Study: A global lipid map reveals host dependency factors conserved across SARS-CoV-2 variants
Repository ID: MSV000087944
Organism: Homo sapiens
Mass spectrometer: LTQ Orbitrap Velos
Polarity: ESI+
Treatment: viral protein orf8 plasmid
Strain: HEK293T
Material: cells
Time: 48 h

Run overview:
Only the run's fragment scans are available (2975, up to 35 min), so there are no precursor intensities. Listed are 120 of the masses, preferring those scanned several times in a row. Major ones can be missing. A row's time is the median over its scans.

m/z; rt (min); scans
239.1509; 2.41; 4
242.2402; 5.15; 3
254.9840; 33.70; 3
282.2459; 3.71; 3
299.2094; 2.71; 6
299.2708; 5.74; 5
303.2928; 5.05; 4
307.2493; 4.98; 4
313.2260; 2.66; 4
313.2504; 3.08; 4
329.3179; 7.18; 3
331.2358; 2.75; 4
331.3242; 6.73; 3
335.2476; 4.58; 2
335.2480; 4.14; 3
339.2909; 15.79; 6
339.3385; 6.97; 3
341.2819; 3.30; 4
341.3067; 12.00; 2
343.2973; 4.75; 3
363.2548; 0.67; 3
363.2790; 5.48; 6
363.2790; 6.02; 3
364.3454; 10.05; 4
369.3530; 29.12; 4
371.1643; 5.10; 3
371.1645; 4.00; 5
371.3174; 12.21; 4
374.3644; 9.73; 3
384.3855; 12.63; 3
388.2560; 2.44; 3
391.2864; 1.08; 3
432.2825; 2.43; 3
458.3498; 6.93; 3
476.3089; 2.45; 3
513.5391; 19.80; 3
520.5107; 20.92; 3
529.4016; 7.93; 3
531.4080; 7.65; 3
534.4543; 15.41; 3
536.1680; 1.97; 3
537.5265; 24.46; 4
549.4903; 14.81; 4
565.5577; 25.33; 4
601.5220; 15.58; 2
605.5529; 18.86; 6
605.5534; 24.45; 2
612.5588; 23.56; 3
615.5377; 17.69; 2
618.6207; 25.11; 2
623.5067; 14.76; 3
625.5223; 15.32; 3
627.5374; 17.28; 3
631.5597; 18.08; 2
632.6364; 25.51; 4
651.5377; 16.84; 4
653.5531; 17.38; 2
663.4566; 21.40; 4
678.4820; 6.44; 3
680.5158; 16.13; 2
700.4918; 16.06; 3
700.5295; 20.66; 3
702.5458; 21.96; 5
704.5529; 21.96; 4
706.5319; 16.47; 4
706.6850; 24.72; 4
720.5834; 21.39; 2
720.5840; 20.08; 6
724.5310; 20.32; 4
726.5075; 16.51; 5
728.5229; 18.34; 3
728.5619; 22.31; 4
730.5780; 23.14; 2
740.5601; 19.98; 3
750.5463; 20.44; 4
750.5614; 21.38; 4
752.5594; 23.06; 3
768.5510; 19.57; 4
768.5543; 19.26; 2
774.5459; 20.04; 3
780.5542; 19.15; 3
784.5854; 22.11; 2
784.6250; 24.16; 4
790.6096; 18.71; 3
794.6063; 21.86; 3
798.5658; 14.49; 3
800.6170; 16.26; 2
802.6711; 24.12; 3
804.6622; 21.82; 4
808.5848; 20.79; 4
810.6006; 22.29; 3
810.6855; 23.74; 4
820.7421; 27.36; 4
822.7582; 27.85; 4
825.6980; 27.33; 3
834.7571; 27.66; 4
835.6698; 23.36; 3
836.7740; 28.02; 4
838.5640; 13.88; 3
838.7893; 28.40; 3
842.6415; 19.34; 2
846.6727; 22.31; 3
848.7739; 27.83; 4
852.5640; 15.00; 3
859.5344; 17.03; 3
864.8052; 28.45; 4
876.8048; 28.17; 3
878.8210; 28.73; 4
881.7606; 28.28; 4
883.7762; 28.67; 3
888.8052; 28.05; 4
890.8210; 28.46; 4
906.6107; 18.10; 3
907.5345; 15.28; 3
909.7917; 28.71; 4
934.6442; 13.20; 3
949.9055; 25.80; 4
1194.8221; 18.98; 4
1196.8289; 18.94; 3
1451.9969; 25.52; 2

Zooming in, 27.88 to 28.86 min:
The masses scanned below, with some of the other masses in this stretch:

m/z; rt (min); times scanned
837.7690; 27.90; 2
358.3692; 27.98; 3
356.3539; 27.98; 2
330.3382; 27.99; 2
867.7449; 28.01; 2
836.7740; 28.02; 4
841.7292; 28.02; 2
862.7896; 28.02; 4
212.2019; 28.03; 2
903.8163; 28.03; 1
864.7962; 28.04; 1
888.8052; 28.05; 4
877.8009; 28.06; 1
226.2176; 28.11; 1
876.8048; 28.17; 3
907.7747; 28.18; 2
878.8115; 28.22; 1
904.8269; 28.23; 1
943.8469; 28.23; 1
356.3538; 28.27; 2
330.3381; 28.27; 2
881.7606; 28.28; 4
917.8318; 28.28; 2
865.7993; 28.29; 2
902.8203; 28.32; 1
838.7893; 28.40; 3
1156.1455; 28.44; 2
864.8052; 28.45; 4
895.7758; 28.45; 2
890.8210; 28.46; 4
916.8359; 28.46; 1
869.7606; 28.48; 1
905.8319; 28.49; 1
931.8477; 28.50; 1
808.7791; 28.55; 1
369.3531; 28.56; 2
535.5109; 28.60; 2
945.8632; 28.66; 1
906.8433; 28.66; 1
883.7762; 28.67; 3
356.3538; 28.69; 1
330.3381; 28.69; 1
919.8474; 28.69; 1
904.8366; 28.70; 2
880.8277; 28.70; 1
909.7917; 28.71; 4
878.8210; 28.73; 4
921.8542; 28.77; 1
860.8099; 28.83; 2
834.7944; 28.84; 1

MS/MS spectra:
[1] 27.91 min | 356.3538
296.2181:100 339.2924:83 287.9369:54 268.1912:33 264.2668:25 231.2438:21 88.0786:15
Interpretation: Ion formula C22H46NO2+; adduct and structure open. Much of the strong signal is not assigned to this ion.

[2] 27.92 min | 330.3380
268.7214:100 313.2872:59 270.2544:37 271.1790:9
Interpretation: Ion formula C20H44NO2+; adduct and structure open. Much of the strong signal is not assigned to this ion.

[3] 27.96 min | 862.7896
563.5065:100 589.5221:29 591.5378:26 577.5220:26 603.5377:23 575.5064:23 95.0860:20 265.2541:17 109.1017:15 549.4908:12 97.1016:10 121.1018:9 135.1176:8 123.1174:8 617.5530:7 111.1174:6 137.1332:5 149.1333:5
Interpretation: Level 3: TG 51:2 | C54H100O6 | [M+NH4]+.
Annotated peaks: 617.5530 = C40H73O4+; 603.5377 = C39H71O4+; 591.5378 = C38H71O4+; 589.5221 = C38H69O4+; 577.5220 = C37H69O4+; 575.5064 = C37H67O4+; 563.5065 = C36H67O4+; 549.4908 = C35H65O4+; 265.2541 = C18H33O+; 149.1333 = C11H17+; 137.1332 = C10H17+; 135.1176 = C10H15+; 123.1174 = C9H15+; 121.1018 = C9H13+; 111.1174 = C8H15+; 109.1017 = C8H13+; 97.1016 = C7H13+; 95.0860 = C7H11+

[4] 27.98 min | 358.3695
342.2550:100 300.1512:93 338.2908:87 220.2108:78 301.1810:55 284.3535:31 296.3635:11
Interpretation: Best ion formula, uncertain: C22H48NO2+. Much of the strong signal is not assigned to this ion.

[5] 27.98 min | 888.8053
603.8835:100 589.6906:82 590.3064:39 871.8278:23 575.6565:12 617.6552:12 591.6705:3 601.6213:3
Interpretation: Best ion formula, uncertain: C56H106NO6+. Much of the strong signal is not assigned to this ion.

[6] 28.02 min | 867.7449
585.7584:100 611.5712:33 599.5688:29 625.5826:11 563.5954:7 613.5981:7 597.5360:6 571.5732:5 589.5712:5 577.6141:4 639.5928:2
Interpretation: Comes out with scan 3, and together they fit one molecule, C54H100O6, as [M+NH4]+ there and [M+Na]+ here. That would make the ion C54H100NaO6+.

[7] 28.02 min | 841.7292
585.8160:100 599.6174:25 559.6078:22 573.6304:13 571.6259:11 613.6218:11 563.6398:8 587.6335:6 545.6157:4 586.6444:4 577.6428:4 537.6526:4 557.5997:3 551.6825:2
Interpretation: Ion formula C52H98NaO6+; adduct and structure open. A better scan would help confirm this.

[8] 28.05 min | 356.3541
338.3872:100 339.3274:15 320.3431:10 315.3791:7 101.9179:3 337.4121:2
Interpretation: Ion formula C22H46NO2+; adduct and structure open. Much of the strong signal is not assigned to this ion.

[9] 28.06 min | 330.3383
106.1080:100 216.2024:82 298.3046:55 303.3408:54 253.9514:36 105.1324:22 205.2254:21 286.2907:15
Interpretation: Best ion formula, uncertain: C20H44NO2+. Much of the strong signal is not assigned to this ion.

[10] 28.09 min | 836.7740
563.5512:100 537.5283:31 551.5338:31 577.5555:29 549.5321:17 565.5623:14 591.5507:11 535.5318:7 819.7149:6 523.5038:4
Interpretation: Ion formula C52H102NO6+; adduct and structure open. A better scan would help confirm this.

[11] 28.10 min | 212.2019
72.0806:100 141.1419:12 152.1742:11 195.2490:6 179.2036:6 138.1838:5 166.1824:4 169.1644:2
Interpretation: Best ion formula, uncertain: C13H26NO+. A better scan would help confirm this. Confidence 0.86.
Annotated peaks: 72.0806 = C4H10N+

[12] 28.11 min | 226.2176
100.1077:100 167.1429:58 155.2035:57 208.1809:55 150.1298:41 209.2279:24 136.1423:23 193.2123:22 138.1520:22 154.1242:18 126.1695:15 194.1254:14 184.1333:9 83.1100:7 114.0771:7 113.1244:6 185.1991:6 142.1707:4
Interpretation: Best ion formula, uncertain: C14H28NO+. A better scan would help confirm this. Much of the strong signal is not assigned to this ion.

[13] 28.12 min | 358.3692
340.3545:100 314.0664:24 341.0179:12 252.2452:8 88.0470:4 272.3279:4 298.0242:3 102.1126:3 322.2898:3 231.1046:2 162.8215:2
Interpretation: Best ion formula, uncertain: C22H48NO2+.

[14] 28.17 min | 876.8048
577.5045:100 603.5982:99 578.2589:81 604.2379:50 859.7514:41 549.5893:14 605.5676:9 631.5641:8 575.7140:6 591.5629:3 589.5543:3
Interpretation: Best ion formula, uncertain: C55H106NO6+.

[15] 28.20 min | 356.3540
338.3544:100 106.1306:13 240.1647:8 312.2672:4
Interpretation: Ion formula C22H46NO2+; adduct and structure open. Much of the strong signal is not assigned to this ion.

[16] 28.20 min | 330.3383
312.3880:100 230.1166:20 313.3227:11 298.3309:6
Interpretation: Ion formula C20H44NO2+; adduct and structure open. Much of the strong signal is not assigned to this ion.

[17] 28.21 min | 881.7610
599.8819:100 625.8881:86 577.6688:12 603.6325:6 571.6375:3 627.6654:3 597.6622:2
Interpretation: Ion formula C55H102NaO6+; adduct and structure open. A better scan would help confirm this. Much of the strong signal is not assigned to this ion.

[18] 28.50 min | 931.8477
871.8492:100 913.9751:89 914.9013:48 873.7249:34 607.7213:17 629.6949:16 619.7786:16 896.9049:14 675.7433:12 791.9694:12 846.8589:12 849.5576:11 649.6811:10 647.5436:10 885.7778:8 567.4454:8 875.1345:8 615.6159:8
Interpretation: Best ion formula, uncertain: C58H111N2O6+. This ion alone may not settle the call.

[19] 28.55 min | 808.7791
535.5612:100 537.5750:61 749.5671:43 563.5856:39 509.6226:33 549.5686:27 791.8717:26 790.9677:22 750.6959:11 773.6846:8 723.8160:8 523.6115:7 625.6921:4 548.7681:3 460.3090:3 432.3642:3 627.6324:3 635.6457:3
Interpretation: Best ion formula, uncertain: C51H102NO5+.

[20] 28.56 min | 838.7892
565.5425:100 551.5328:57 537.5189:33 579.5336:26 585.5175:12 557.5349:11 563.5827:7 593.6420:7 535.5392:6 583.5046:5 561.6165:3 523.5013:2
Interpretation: Ion formula C52H104NO6+; adduct and structure open. A better scan would help confirm this.

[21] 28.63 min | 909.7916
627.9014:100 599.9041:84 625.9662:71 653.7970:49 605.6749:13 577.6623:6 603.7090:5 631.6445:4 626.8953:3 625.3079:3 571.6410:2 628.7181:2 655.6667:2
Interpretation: Ion formula C57H106NaO6+; adduct and structure open. A better scan would help confirm this. Much of the strong signal is not assigned to this ion.

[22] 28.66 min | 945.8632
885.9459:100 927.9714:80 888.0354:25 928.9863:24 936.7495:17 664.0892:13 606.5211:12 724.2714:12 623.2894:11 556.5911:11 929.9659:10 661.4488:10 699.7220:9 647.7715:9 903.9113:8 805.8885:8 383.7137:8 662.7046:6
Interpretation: Best ion formula, uncertain: C59H113N2O6+. This ion alone may not settle the call.

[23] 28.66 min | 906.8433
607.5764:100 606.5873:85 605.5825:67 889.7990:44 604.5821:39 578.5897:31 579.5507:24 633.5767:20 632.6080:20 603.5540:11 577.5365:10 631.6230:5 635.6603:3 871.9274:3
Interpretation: Ion formula C57H110NO6+; adduct and structure open. What was isolated is the M+2 isotope of that ion.

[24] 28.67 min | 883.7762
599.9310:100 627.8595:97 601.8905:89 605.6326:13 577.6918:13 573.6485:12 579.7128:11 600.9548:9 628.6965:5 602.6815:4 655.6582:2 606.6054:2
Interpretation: Ion formula C55H104NaO6+; adduct and structure open. A better scan would help confirm this. Much of the strong signal is not assigned to this ion.

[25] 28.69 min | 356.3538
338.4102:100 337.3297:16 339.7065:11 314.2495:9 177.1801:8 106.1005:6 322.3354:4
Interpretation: Ion formula C22H46NO2+; adduct and structure open. Much of the strong signal is not assigned to this ion.

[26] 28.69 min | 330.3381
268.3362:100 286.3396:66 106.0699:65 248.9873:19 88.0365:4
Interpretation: Ion formula C20H44NO2+; adduct and structure open.

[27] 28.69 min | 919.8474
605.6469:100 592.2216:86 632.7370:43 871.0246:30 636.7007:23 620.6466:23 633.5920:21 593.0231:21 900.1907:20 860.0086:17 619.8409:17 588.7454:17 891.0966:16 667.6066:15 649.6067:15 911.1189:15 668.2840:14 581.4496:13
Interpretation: Best ion formula, uncertain: C57H111N2O6+. This ion alone may not settle the call.

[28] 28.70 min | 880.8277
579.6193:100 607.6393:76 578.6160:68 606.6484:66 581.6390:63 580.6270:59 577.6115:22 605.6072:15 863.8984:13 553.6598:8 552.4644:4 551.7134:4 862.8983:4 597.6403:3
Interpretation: Best ion formula, uncertain: C55H108NO6+. What was isolated is the M+2 isotope of that ion.

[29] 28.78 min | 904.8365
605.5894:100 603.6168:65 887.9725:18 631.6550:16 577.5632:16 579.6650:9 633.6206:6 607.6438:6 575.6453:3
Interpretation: C57H110NO6+; most likely C57H106O6 as [M+NH4]+. No structure assigned.

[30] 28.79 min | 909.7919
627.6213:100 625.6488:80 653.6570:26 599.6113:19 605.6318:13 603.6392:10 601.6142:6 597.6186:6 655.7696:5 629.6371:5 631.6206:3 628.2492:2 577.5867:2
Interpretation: Appears at about the same time as scan 29, and together they fit one molecule, C57H106O6, as [M+NH4]+ there and [M+Na]+ here. The ion is then C57H106NaO6+.

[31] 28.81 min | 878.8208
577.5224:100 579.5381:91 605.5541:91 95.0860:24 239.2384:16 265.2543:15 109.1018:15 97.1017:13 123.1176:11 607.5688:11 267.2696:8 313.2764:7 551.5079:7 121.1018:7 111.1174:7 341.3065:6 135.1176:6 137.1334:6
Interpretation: Lipid: TG 52:1 (C55H104O6, [M+NH4]+).
Annotated peaks: 607.5688 = C39H75O4+; 605.5541 = C39H73O4+; 579.5381 = C37H71O4+; 577.5224 = C37H69O4+; 551.5079 = C35H67O4+; 341.3065 = C21H41O3+; 267.2696 = C18H35O+; 265.2543 = C18H33O+; 239.2384 = C16H31O+; 137.1334 = C10H17+; 135.1176 = C10H15+; 123.1176 = C9H15+; 121.1018 = C9H13+; 111.1174 = C8H15+; 109.1018 = C8H13+; 97.1017 = C7H13+; 95.0860 = C7H11+

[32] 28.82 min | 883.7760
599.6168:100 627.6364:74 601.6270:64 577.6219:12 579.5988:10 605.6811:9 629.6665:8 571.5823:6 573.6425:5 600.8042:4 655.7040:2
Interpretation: Elutes with scan 31, and together they fit one molecule, C55H104O6, as [M+NH4]+ there and [M+Na]+ here. The ion is then C55H104NaO6+.
Annotated peaks: 601.6270 = C40H82NaO+; 599.6168 = C42H79O+

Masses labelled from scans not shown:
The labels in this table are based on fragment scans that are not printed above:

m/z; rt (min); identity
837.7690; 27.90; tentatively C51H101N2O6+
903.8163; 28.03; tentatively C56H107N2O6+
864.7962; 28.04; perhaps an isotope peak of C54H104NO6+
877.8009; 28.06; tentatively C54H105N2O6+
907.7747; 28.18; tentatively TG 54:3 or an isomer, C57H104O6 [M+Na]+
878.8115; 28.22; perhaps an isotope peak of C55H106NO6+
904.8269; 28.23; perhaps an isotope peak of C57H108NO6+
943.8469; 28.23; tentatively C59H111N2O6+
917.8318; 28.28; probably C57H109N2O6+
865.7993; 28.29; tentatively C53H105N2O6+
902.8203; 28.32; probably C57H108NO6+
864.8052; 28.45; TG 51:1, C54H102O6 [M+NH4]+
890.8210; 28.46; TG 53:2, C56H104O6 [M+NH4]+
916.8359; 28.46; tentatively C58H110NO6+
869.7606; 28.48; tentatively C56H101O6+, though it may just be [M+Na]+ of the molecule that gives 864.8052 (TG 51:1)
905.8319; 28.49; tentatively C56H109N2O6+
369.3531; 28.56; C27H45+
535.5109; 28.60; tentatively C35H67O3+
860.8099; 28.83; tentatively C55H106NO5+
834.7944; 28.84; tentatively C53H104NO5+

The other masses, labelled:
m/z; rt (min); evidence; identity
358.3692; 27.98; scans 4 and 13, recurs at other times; tentatively C22H48NO2+ (the spectrum may be mixed) (perhaps background, or a peak's tail)
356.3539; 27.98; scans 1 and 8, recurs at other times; probably C22H46NO2+ (the spectrum may be mixed) (perhaps background, or a peak's tail)
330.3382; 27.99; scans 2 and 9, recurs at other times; probably C20H44NO2+ (the spectrum may be mixed) (perhaps background, or a peak's tail)
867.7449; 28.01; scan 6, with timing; probably [M+Na]+ of the molecule that gives 862.7896 (TG 51:2)
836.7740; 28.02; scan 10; probably C52H102NO6+
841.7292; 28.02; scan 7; probably C52H98NaO6+
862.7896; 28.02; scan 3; TG 51:2, C54H100O6 [M+NH4]+
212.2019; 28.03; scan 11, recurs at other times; tentatively C13H26NO+ (perhaps background, or a peak's tail)
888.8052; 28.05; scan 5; tentatively C56H106NO6+ (the spectrum may be mixed)
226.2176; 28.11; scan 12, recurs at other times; tentatively C14H28NO+ (the spectrum may be mixed) (perhaps background, or a peak's tail)
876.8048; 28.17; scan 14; tentatively C55H106NO6+
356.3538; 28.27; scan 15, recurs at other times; probably C22H46NO2+ (the spectrum may be mixed) (perhaps background, or a peak's tail)
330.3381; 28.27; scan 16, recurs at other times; probably C20H44NO2+ (the spectrum may be mixed) (perhaps background, or a peak's tail)
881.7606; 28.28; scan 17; probably C55H102NaO6+ (the spectrum may be mixed)
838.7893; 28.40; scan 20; probably C52H104NO6+
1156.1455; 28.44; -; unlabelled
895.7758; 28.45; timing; probably [M+Na]+ of the molecule that gives 890.8210 (TG 53:2)
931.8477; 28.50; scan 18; tentatively C58H111N2O6+
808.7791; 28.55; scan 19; tentatively C51H102NO5+
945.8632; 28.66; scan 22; tentatively C59H113N2O6+
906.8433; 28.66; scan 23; perhaps an isotope peak of C57H110NO6+
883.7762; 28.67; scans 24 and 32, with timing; probably [M+Na]+ of the molecule that gives 878.8210 (TG 52:1)
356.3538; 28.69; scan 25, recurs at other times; probably C22H46NO2+ (the spectrum may be mixed) (perhaps background, or a peak's tail)
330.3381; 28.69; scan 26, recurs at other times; probably C20H44NO2+ (perhaps background, or a peak's tail)
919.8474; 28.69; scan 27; tentatively C57H111N2O6+
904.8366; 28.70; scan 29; probably C57H106O6 [M+NH4]+
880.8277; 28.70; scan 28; perhaps an isotope peak of C55H108NO6+
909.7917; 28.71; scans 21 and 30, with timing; probably [M+Na]+ of the molecule that gives 904.8366 (C57H106O6)
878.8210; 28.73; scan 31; TG 52:1, C55H104O6 [M+NH4]+
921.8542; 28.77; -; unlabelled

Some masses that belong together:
- At 28.02 min, 2 masses probably come from one molecule, TG 51:2 (C54H100O6): 862.7896 [M+NH4]+ and 867.7449 [M+Na]+.
- At 28.46 min, 2 masses probably come from one molecule, TG 53:2 (C56H104O6): 890.8210 [M+NH4]+ and 895.7758 [M+Na]+.
- At 28.70 min, 2 masses probably come from one molecule, C57H106O6: 904.8366 [M+NH4]+ and 909.7917 [M+Na]+.
- At 28.73 min, 2 masses probably come from one molecule, TG 52:1 (C55H104O6): 878.8210 [M+NH4]+ and 883.7762 [M+Na]+.